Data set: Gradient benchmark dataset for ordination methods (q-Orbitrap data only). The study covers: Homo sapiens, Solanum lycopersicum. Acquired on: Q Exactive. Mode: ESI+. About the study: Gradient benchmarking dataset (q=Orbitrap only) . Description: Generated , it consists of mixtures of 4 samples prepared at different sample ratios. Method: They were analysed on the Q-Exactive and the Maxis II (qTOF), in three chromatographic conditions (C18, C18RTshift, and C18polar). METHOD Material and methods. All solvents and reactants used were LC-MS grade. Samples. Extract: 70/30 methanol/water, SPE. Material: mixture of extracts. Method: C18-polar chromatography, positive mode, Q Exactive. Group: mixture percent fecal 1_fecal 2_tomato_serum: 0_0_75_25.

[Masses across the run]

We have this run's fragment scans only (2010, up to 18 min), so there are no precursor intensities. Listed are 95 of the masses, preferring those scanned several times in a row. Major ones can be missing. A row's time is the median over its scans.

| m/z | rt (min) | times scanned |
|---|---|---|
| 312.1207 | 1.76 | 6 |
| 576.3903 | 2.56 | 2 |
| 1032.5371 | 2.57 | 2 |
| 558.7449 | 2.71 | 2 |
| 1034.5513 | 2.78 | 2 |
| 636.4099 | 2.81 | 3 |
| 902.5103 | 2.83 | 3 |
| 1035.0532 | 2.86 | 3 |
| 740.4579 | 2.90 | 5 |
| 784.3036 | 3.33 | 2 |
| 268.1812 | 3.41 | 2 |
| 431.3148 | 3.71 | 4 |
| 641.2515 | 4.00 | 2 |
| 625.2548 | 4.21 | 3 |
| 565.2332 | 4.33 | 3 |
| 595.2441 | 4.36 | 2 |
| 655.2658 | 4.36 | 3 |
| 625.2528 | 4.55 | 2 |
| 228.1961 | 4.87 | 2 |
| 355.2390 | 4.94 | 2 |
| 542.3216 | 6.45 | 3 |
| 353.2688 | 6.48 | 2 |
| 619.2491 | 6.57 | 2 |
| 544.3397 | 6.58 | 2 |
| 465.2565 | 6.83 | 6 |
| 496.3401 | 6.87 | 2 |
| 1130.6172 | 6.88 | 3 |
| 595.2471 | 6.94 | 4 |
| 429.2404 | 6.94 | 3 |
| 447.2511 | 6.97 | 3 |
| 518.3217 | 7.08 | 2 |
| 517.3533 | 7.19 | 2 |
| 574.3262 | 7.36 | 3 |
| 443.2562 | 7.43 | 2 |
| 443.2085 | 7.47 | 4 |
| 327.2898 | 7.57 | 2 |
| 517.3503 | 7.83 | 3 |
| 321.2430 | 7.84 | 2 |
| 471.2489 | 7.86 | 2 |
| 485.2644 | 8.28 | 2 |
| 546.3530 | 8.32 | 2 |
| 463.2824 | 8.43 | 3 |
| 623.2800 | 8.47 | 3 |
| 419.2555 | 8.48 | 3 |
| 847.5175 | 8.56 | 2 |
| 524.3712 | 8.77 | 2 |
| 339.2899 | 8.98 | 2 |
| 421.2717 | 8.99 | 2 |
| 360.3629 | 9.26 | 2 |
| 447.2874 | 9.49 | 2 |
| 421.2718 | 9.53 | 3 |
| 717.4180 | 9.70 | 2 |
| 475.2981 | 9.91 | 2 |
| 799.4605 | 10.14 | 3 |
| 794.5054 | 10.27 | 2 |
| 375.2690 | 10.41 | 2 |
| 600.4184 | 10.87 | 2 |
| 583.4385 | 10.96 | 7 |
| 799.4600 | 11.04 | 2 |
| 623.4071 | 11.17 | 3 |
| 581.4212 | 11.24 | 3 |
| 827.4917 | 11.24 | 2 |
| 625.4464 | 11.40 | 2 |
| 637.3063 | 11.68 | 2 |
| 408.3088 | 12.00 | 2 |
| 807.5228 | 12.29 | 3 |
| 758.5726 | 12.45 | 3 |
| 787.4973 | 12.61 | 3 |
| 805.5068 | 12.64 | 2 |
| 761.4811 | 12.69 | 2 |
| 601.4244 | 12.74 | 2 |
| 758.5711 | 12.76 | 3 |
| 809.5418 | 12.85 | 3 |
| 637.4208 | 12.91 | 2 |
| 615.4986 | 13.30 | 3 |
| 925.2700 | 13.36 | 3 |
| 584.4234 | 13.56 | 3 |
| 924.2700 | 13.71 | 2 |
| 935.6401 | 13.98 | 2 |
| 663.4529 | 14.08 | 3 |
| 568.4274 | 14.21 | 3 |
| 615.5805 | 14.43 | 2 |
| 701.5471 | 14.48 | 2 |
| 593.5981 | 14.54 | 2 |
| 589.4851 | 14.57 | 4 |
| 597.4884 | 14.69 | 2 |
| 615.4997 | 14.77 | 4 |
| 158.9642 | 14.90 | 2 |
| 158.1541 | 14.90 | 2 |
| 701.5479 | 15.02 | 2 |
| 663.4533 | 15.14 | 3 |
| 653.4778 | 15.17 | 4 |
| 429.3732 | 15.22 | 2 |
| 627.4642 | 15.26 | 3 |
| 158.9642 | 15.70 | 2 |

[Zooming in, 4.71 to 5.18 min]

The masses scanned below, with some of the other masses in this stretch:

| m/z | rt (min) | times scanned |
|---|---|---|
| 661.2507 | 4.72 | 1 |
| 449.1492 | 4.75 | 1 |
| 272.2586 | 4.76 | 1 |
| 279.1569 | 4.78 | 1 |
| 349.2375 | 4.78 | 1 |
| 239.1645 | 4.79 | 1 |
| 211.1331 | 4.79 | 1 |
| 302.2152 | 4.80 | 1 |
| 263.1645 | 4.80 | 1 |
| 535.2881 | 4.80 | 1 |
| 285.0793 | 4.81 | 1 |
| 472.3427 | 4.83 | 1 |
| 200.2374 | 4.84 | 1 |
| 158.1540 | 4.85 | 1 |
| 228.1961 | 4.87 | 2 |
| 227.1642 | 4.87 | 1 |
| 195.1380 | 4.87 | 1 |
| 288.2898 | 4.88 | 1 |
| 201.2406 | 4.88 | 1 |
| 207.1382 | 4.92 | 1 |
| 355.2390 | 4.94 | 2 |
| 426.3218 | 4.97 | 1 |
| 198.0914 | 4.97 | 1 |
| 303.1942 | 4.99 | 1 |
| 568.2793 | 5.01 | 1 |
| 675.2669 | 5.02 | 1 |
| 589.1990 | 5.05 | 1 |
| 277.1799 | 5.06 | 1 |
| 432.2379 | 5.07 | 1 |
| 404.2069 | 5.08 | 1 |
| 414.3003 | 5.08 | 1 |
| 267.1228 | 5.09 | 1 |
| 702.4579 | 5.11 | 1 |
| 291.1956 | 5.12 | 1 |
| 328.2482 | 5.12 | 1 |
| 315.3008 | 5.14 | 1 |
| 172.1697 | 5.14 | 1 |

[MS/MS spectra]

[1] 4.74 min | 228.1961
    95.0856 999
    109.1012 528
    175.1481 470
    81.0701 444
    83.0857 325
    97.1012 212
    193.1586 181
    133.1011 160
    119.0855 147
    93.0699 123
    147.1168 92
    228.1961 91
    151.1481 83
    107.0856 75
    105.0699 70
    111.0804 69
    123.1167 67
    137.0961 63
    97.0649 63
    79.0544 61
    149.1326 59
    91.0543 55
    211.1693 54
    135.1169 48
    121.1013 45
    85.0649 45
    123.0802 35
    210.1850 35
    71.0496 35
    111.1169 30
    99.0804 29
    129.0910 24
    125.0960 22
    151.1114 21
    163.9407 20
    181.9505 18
The ion is C13H26NO2+. Estimated probability 1.00. Class: Fatty Acyls.
Annotated peaks: 79.0544 C6H7+ | 81.0701 C6H9+ | 83.0857 C6H11+ | 85.0649 C5H9O+ | 91.0543 C7H7+ | 93.0699 C7H9+ | 95.0856 C7H11+ | 97.0649 C6H9O+ | 97.1012 C7H13+ | 105.0699 C8H9+ | 107.0856 C8H11+ | 109.1012 C8H13+ | 111.0804 C7H11O+ | 119.0855 C9H11+ | 123.1167 C9H15+ | 133.1011 C10H13+ | 135.1169 C10H15+ | 147.1168 C11H15+ | 149.1326 C11H17+ | 151.1481 C11H19+ loss of C2H7NO2 | 175.1481 C13H19+ loss of 2 H2O + NH3 | 193.1586 C13H21O+ loss of H2O + NH3 | 211.1693 C13H23O2+ loss of NH3 | 228.1961 C13H26NO2+ (precursor)

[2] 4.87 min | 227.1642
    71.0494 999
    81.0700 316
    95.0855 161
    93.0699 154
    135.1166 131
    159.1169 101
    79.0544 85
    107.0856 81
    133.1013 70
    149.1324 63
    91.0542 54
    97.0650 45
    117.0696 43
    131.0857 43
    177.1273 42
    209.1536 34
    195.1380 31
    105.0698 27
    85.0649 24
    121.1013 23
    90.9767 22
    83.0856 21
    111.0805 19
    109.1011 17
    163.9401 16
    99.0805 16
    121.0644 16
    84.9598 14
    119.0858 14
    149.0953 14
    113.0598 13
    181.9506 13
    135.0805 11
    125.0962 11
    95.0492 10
The ion is C13H23O3+. Estimated probability 1.00. Class: Fatty Acyls.
Annotated peaks: 71.0494 C4H7O+ | 79.0544 C6H7+ | 81.0700 C6H9+ | 91.0542 C7H7+ | 93.0699 C7H9+ | 95.0855 C7H11+ | 97.0650 C6H9O+ | 107.0856 C8H11+ | 117.0696 C9H9+ | 131.0857 C10H11+ | 133.1013 C10H13+ | 135.1166 C10H15+ loss of C3H8O3 | 149.1324 C11H17+ loss of C2H6O3 | 159.1169 C12H15+ | 177.1273 C12H17O+

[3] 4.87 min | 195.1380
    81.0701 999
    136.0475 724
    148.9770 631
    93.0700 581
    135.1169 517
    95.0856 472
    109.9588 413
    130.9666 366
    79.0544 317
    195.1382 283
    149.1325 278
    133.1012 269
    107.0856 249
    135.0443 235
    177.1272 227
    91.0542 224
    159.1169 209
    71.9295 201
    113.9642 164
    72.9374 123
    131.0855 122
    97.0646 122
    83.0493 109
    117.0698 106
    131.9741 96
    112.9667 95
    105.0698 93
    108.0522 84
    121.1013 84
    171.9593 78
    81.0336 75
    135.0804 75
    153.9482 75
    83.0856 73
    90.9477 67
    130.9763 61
The ion is C12H19O2+. Estimated probability 1.00.
Annotated peaks: 79.0544 C6H7+ | 81.0336 C5H5O+ | 81.0701 C6H9+ | 83.0493 C5H7O+ | 83.0856 C6H11+ | 91.0542 C7H7+ | 93.0700 C7H9+ | 95.0856 C7H11+ | 97.0646 C6H9O+ loss of C6H10O | 105.0698 C8H9+ loss of C4H10O2 | 107.0856 C8H11+ loss of C4H8O2 | 117.0698 C9H9+ | 131.0855 C10H11+ | 133.1012 C10H13+ loss of C2H6O2 | 135.0804 C9H11O+ loss of C3H8O | 135.1169 C10H15+ loss of C2H4O2 | 149.1325 C11H17+ loss of CH2O2 | 159.1169 C12H15+ loss of 2 H2O | 177.1272 C12H17O+ loss of H2O | 195.1382 C12H19O2+ (precursor)

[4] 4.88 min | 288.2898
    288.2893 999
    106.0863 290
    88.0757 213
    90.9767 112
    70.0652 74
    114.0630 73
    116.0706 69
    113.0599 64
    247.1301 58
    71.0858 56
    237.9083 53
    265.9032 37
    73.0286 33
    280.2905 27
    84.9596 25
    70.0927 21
The ion is C17H38NO2+. Estimated probability 0.95.
Annotated peaks: 70.0652 C4H8N+ | 71.0858 C5H11+ | 73.0286 C3H5O2+ | 88.0757 C4H10NO+ | 106.0863 C4H12NO2+ | 288.2893 C17H38NO2+ (precursor)

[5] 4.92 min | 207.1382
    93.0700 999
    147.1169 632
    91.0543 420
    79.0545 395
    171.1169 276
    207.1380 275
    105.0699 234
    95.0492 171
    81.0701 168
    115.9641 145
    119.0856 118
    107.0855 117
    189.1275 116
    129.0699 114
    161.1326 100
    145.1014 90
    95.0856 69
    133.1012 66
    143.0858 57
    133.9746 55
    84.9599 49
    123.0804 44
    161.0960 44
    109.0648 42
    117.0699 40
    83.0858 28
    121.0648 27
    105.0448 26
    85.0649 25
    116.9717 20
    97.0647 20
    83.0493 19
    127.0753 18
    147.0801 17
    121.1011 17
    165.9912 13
The ion is C13H19O2+. Estimated probability 1.00.
Annotated peaks: 79.0545 C6H7+ | 81.0701 C6H9+ | 91.0543 C7H7+ | 93.0700 C7H9+ | 95.0492 C6H7O+ | 95.0856 C7H11+ | 105.0699 C8H9+ | 107.0855 C8H11+ | 109.0648 C7H9O+ loss of C6H10O | 119.0856 C9H11+ loss of C4H8O2 | 123.0804 C8H11O+ loss of C5H8O | 129.0699 C10H9+ | 133.1012 C10H13+ loss of C3H6O2 | 143.0858 C11H11+ | 145.1014 C11H13+ loss of C2H6O2 | 147.1169 C11H15+ loss of C2H4O2 | 161.0960 C11H13O+ loss of C2H6O | 161.1326 C12H17+ loss of CH2O2 | 171.1169 C13H15+ loss of 2 H2O | 189.1275 C13H17O+ loss of H2O | 207.1380 C13H19O2+ (precursor)

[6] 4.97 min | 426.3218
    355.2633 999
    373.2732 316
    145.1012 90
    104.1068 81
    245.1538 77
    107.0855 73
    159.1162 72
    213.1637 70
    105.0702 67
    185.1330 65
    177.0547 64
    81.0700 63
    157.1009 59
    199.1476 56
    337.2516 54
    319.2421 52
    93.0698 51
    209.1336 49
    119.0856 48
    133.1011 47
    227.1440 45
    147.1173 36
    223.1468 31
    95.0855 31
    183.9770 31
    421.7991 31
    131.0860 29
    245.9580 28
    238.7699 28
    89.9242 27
The ion is C24H44NO5+. Estimated probability 1.00. Class: Steroids and steroid derivatives.
Annotated peaks: 81.0700 C6H9+ | 93.0698 C7H9+ | 105.0702 C8H9+ | 107.0855 C8H11+ | 119.0856 C9H11+ | 133.1011 C10H13+ | 145.1012 C11H13+ | 157.1009 C12H13+ | 159.1162 C12H15+ | 177.0547 C10H9O3+ | 185.1330 C14H17+ | 199.1476 C15H19+ | 213.1637 C16H21+ | 227.1440 C16H19O+ | 355.2633 C24H35O2+ | 373.2732 C24H37O3+ loss of 2 H2O + NH3

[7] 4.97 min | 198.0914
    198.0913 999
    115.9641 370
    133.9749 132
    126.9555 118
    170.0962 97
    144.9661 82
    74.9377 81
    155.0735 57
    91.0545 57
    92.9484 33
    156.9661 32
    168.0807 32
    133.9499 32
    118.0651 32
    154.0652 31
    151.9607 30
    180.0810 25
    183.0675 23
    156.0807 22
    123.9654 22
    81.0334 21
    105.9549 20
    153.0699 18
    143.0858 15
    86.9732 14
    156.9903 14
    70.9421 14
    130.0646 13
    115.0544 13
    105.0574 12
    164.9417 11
Best ion formula, uncertain: C13H12NO+. This spectrum alone may not be enough to confirm it.

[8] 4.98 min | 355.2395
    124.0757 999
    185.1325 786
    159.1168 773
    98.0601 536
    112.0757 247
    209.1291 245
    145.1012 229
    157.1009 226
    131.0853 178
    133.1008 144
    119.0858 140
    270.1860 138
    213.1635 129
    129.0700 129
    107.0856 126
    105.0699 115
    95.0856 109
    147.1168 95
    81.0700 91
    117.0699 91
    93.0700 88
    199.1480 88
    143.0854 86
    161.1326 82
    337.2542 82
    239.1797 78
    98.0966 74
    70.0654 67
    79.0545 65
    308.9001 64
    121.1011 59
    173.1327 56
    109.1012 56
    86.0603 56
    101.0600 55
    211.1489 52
Best ion formula, uncertain: C22H31N2O2+. A better scan would help confirm this. Estimated probability 0.73.
Annotated peaks: 70.0654 C4H8N+ | 79.0545 C6H7+ | 81.0700 C6H9+ | 86.0603 C4H8NO+ | 93.0700 C7H9+ | 95.0856 C7H11+ | 98.0601 C5H8NO+ | 98.0966 C6H12N+ | 101.0600 C5H9O2+ | 105.0699 C8H9+ | 107.0856 C8H11+ | 109.1012 C8H13+ | 112.0757 C6H10NO+ | 117.0699 C9H9+ | 119.0858 C9H11+ | 124.0757 C7H10NO+ | 129.0700 C10H9+ | 131.0853 C10H11+ | 133.1008 C10H13+ | 143.0854 C11H11+ | 145.1012 C11H13+ | 147.1168 C11H15+ | 157.1009 C12H13+ | 159.1168 C12H15+ | 161.1326 C12H17+ | 173.1327 C13H17+ | 185.1325 C14H17+ | 199.1480 C15H19+ | 209.1291 C11H17N2O2+ | 211.1489 C16H19+ | 213.1635 C16H21+ | 239.1797 C18H23+ | 270.1860 C18H24NO+ loss of C4H7NO

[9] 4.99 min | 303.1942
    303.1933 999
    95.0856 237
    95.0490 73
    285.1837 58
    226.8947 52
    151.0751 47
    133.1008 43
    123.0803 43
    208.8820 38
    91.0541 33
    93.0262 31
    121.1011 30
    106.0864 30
Mass differences fit H2O to 285.1837. By mass alone: 133.1008 C10H13+, 123.0803 C8H11O+, 95.0856 C7H11+, 95.0490 C6H7O+, 91.0541 C7H7+. Formula: undetermined. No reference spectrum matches.

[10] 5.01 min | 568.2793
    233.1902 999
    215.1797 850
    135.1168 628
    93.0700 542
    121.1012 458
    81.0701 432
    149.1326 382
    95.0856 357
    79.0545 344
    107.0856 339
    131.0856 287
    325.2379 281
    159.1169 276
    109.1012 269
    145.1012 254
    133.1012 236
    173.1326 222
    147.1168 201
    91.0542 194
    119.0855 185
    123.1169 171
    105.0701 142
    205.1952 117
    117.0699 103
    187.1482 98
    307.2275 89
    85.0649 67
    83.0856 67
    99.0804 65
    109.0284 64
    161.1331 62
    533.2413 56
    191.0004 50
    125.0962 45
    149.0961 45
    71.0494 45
Tentatively the lipid SQMG 16:3 (C25H42O11S, [M+NH4]+). Estimated probability 0.73.
Annotated peaks: 71.0494 C4H7O+ | 79.0545 C6H7+ | 81.0701 C6H9+ | 83.0856 C6H11+ | 85.0649 C5H9O+ | 91.0542 C7H7+ | 93.0700 C7H9+ | 95.0856 C7H11+ | 99.0804 C6H11O+ | 105.0701 C8H9+ | 107.0856 C8H11+ | 109.0284 C6H5O2+ | 109.1012 C8H13+ | 117.0699 C9H9+ | 119.0855 C9H11+ | 123.1169 C9H15+ | 125.0962 C8H13O+ | 131.0856 C10H11+ | 133.1012 C10H13+ | 135.1168 C10H15+ | 145.1012 C11H13+ | 147.1168 C11H15+ | 149.0961 C10H13O+ | 149.1326 C11H17+ | 159.1169 C12H15+ | 161.1331 C12H17+ | 173.1326 C13H17+ | 187.1482 C14H19+ | 191.0004 C6H7O5S+ | 205.1952 C15H25+ | 215.1797 C16H23+ | 233.1902 C16H25O+ | 307.2275 C19H31O3+ | 325.2379 C19H33O4+ | 533.2413 C25H41O10S+ loss of H2O + NH3

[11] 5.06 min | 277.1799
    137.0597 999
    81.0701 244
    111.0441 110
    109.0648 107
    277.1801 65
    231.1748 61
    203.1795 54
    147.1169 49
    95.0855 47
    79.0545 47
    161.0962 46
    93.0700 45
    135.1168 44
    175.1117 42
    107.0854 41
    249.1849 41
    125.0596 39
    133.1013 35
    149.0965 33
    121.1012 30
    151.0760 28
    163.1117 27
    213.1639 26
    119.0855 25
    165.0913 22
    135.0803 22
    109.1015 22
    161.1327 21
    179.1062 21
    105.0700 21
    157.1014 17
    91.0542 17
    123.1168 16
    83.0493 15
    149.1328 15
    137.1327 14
The ion is C17H25O3+. Estimated probability 1.00.
Annotated peaks: 79.0545 C6H7+ | 81.0701 C6H9+ | 93.0700 C7H9+ | 95.0855 C7H11+ | 107.0854 C8H11+ | 109.0648 C7H9O+ | 111.0441 C6H7O2+ | 135.1168 C10H15+ | 137.0597 C8H9O2+ | 147.1169 C11H15+ | 161.0962 C11H13O+ | 175.1117 C12H15O+ | 203.1795 C15H23+ loss of C2H2O3 | 231.1748 C16H23O+ loss of CH2O2 | 249.1849 C16H25O2+ loss of CO | 277.1801 C17H25O3+ (precursor)

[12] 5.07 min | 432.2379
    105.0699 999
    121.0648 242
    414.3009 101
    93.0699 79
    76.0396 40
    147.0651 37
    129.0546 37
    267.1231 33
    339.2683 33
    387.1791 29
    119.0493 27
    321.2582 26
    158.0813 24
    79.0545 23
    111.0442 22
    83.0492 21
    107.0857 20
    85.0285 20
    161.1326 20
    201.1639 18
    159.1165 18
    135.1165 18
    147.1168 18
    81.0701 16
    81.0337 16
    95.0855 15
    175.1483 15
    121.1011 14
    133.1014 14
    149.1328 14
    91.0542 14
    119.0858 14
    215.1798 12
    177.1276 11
By mass alone: 121.0648 C8H9O+, 105.0699 C8H9+, 93.0699 C7H9+. Ranked ion formulas (unconfirmed): C24H34NO6+ 0.48. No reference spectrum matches.

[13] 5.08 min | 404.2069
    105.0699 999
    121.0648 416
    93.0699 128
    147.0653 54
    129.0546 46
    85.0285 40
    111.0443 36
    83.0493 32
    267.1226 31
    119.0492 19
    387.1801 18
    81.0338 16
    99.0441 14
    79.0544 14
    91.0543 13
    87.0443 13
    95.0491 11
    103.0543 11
Ion C22H30NO6+, likely [M+NH4]+ of C22H26O6; structure open. Estimated probability 0.97.
Annotated peaks: 85.0285 C4H5O2+ | 93.0699 C7H9+ | 105.0699 C8H9+ | 121.0648 C8H9O+ | 129.0546 C6H9O3+ | 147.0653 C6H11O4+
Ranked candidates for C22H26O6 [M+NH4]+: 0.29 Cc1ccc(C2OC3COC(c4ccc(C)cc4)OC3C(C(O)CO)O2)cc1 | 0.09 Cc1ccc(C2OCC(C(O)C(O)C3COC(c4ccc(C)cc4)O3)O2)cc1 | 0.04 Cc1ccccc1C1OC2COC(c3ccccc3C)OC2C(C(O)CO)O1 | 0.03 Cc1ccc(C2OCC(C3OC(c4ccc(C)cc4)OC3C(O)CO)O2)cc1 | 0.55 something else

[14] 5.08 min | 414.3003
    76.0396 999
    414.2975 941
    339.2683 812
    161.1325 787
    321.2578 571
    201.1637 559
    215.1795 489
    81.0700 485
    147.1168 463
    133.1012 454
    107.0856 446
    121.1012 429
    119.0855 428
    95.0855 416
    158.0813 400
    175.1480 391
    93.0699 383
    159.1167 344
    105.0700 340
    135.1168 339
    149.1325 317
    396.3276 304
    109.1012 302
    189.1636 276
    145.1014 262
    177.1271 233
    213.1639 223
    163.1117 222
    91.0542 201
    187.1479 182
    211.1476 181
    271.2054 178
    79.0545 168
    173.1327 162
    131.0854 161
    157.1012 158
[M+H-2H2O]+ of Glycoursodeoxycholic acid (C26H43NO5); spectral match. CC(CCC(=O)NCC(=O)O)C1CCC2C3C(O)CC4CC(O)CCC4(C)C3CCC12C. Belongs to Lipids and lipid-like molecules / Steroids and steroid derivatives.
Annotated peaks: 76.0396 C2H6NO2+ | 81.0700 C6H9+ | 93.0699 C7H9+ | 95.0855 C7H11+ | 105.0700 C8H9+ | 107.0856 C8H11+ | 109.1012 C8H13+ | 119.0855 C9H11+ | 131.0854 C10H11+ | 133.1012 C10H13+ | 135.1168 C10H15+ | 145.1014 C11H13+ | 147.1168 C11H15+ | 149.1325 C11H17+ | 158.0813 C7H12NO3+ | 159.1167 C12H15+ | 161.1325 C12H17+ | 163.1117 C11H15O+ | 173.1327 C13H17+ | 175.1480 C13H19+ | 177.1271 C12H17O+ | 187.1479 C14H19+ | 189.1636 C14H21+ | 201.1637 C15H21+ | 211.1476 C16H19+ | 213.1639 C16H21+ | 215.1795 C16H23+ | 321.2578 C24H33+ loss of C2H7NO3 | 339.2683 C24H35O+ loss of C2H5NO2 | 414.2975 C26H40NO3+ (precursor)

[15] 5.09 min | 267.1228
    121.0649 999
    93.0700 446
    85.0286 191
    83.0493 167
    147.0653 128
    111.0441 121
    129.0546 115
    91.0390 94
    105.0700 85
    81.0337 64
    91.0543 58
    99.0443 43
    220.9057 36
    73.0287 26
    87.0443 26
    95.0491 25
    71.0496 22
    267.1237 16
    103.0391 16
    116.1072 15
The ion is C14H19O5+. Estimated probability 1.00.
Annotated peaks: 81.0337 C5H5O+ | 83.0493 C5H7O+ | 85.0286 C4H5O2+ | 91.0390 C3H7O3+ | 91.0543 C7H7+ | 93.0700 C7H9+ | 99.0443 C5H7O2+ | 105.0700 C8H9+ | 111.0441 C6H7O2+ | 121.0649 C8H9O+ | 129.0546 C6H9O3+ | 147.0653 C6H11O4+ | 267.1237 C14H19O5+ (precursor)

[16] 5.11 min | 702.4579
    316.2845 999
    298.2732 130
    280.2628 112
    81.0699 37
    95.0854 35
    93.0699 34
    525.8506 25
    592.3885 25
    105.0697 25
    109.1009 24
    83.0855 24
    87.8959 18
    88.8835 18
Ranked ion formulas (unconfirmed): C40H64NO9+ 0.83. The first would be C40H63NO9 as [M+H]+. Assuming C40H64NO9+: fragment formulas: 316.2845 C18H38NO3+, 298.2732 C18H36NO2+, 280.2628 C18H34NO+. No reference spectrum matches.

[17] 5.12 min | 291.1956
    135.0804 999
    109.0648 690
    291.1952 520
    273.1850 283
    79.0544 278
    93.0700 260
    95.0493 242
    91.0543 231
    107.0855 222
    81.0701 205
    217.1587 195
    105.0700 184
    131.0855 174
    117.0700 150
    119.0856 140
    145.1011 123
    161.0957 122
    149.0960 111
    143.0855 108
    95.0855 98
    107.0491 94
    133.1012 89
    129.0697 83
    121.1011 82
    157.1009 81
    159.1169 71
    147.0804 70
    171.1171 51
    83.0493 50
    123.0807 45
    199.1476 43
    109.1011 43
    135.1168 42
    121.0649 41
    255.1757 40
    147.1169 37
The ion is C18H27O3+. Estimated probability 1.00.
Annotated peaks: 79.0544 C6H7+ | 81.0701 C6H9+ | 83.0493 C5H7O+ | 91.0543 C7H7+ | 93.0700 C7H9+ | 95.0493 C6H7O+ | 95.0855 C7H11+ | 105.0700 C8H9+ | 107.0491 C7H7O+ | 107.0855 C8H11+ | 109.0648 C7H9O+ | 109.1011 C8H13+ | 117.0700 C9H9+ | 119.0856 C9H11+ | 121.0649 C8H9O+ | 123.0807 C8H11O+ | 129.0697 C10H9+ | 131.0855 C10H11+ | 133.1012 C10H13+ | 135.0804 C9H11O+ | 135.1168 C10H15+ | 143.0855 C11H11+ | 145.1011 C11H13+ | 147.0804 C10H11O+ | 149.0960 C10H13O+ | 157.1009 C12H13+ | 159.1169 C12H15+ | 161.0957 C11H13O+ | 171.1171 C13H15+ | 199.1476 C15H19+ loss of C3H8O3 | 217.1587 C15H21O+ loss of C3H6O2 | 273.1850 C18H25O2+ loss of H2O | 291.1952 C18H27O3+ (precursor)

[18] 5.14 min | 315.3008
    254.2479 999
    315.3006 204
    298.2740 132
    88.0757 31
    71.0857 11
Ion C18H39N2O2+, likely [M+H]+ of C18H38N2O2; structure open. Estimated probability 0.99.
Annotated peaks: 254.2479 C16H32NO+ loss of C2H7NO | 298.2740 C18H36NO2+ loss of NH3 | 315.3006 C18H39N2O2+ (precursor)
Ranked candidates for C18H38N2O2 [M+H]+: 0.18 N-[2-(2-hydroxyethylamino)ethyl]tetradecanamide, CCCCCCCCCCCCCC(=O)NCCNCCO | 0.82 something else

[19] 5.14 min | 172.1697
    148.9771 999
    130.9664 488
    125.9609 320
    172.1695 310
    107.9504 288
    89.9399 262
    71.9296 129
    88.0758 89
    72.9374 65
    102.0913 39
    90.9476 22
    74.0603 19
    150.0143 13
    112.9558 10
Best ion formula, uncertain: C10H22NO+. Some main peaks are unassigned, so the spectrum may be mixed.

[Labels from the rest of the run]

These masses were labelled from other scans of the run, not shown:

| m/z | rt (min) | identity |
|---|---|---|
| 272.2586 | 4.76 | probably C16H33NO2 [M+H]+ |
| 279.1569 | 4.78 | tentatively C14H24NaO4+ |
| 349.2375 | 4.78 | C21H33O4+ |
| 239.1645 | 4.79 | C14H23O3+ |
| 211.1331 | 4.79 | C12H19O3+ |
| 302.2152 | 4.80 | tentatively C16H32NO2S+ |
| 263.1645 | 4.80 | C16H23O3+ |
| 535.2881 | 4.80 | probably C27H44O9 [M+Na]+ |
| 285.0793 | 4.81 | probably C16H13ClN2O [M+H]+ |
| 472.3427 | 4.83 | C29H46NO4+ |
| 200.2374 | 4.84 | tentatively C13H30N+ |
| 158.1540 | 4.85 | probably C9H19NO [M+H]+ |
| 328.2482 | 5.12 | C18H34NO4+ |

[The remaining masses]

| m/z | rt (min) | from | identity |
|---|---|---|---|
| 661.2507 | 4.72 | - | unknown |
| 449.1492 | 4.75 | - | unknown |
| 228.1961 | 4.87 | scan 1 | C13H26NO2+ |
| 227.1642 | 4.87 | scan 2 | C13H23O3+ |
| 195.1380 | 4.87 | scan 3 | C12H19O2+ |
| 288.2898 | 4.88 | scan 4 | C17H38NO2+ |
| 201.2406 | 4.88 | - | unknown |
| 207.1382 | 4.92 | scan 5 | C13H19O2+ |
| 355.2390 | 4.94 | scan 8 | tentatively C22H31N2O2+ |
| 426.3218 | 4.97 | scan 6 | C24H44NO5+ |
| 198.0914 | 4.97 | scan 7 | tentatively C13H12NO+ |
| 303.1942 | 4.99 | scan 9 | unknown |
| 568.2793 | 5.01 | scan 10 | tentatively SQMG 16:3, C25H42O11S [M+NH4]+ |
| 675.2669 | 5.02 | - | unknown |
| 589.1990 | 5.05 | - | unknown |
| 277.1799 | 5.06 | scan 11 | C17H25O3+ |
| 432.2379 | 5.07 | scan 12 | unknown |
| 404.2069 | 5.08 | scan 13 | probably C22H26O6 [M+NH4]+ |
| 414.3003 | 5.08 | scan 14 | putatively Glycoursodeoxycholic acid, C26H43NO5 [M+H-2H2O]+ |
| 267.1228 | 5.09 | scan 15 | C14H19O5+ |
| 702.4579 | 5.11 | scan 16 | unknown |
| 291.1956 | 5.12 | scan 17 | C18H27O3+ |
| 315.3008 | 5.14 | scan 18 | probably C18H38N2O2 [M+H]+ |
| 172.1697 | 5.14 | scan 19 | tentatively C10H22NO+ (the spectrum may be mixed) |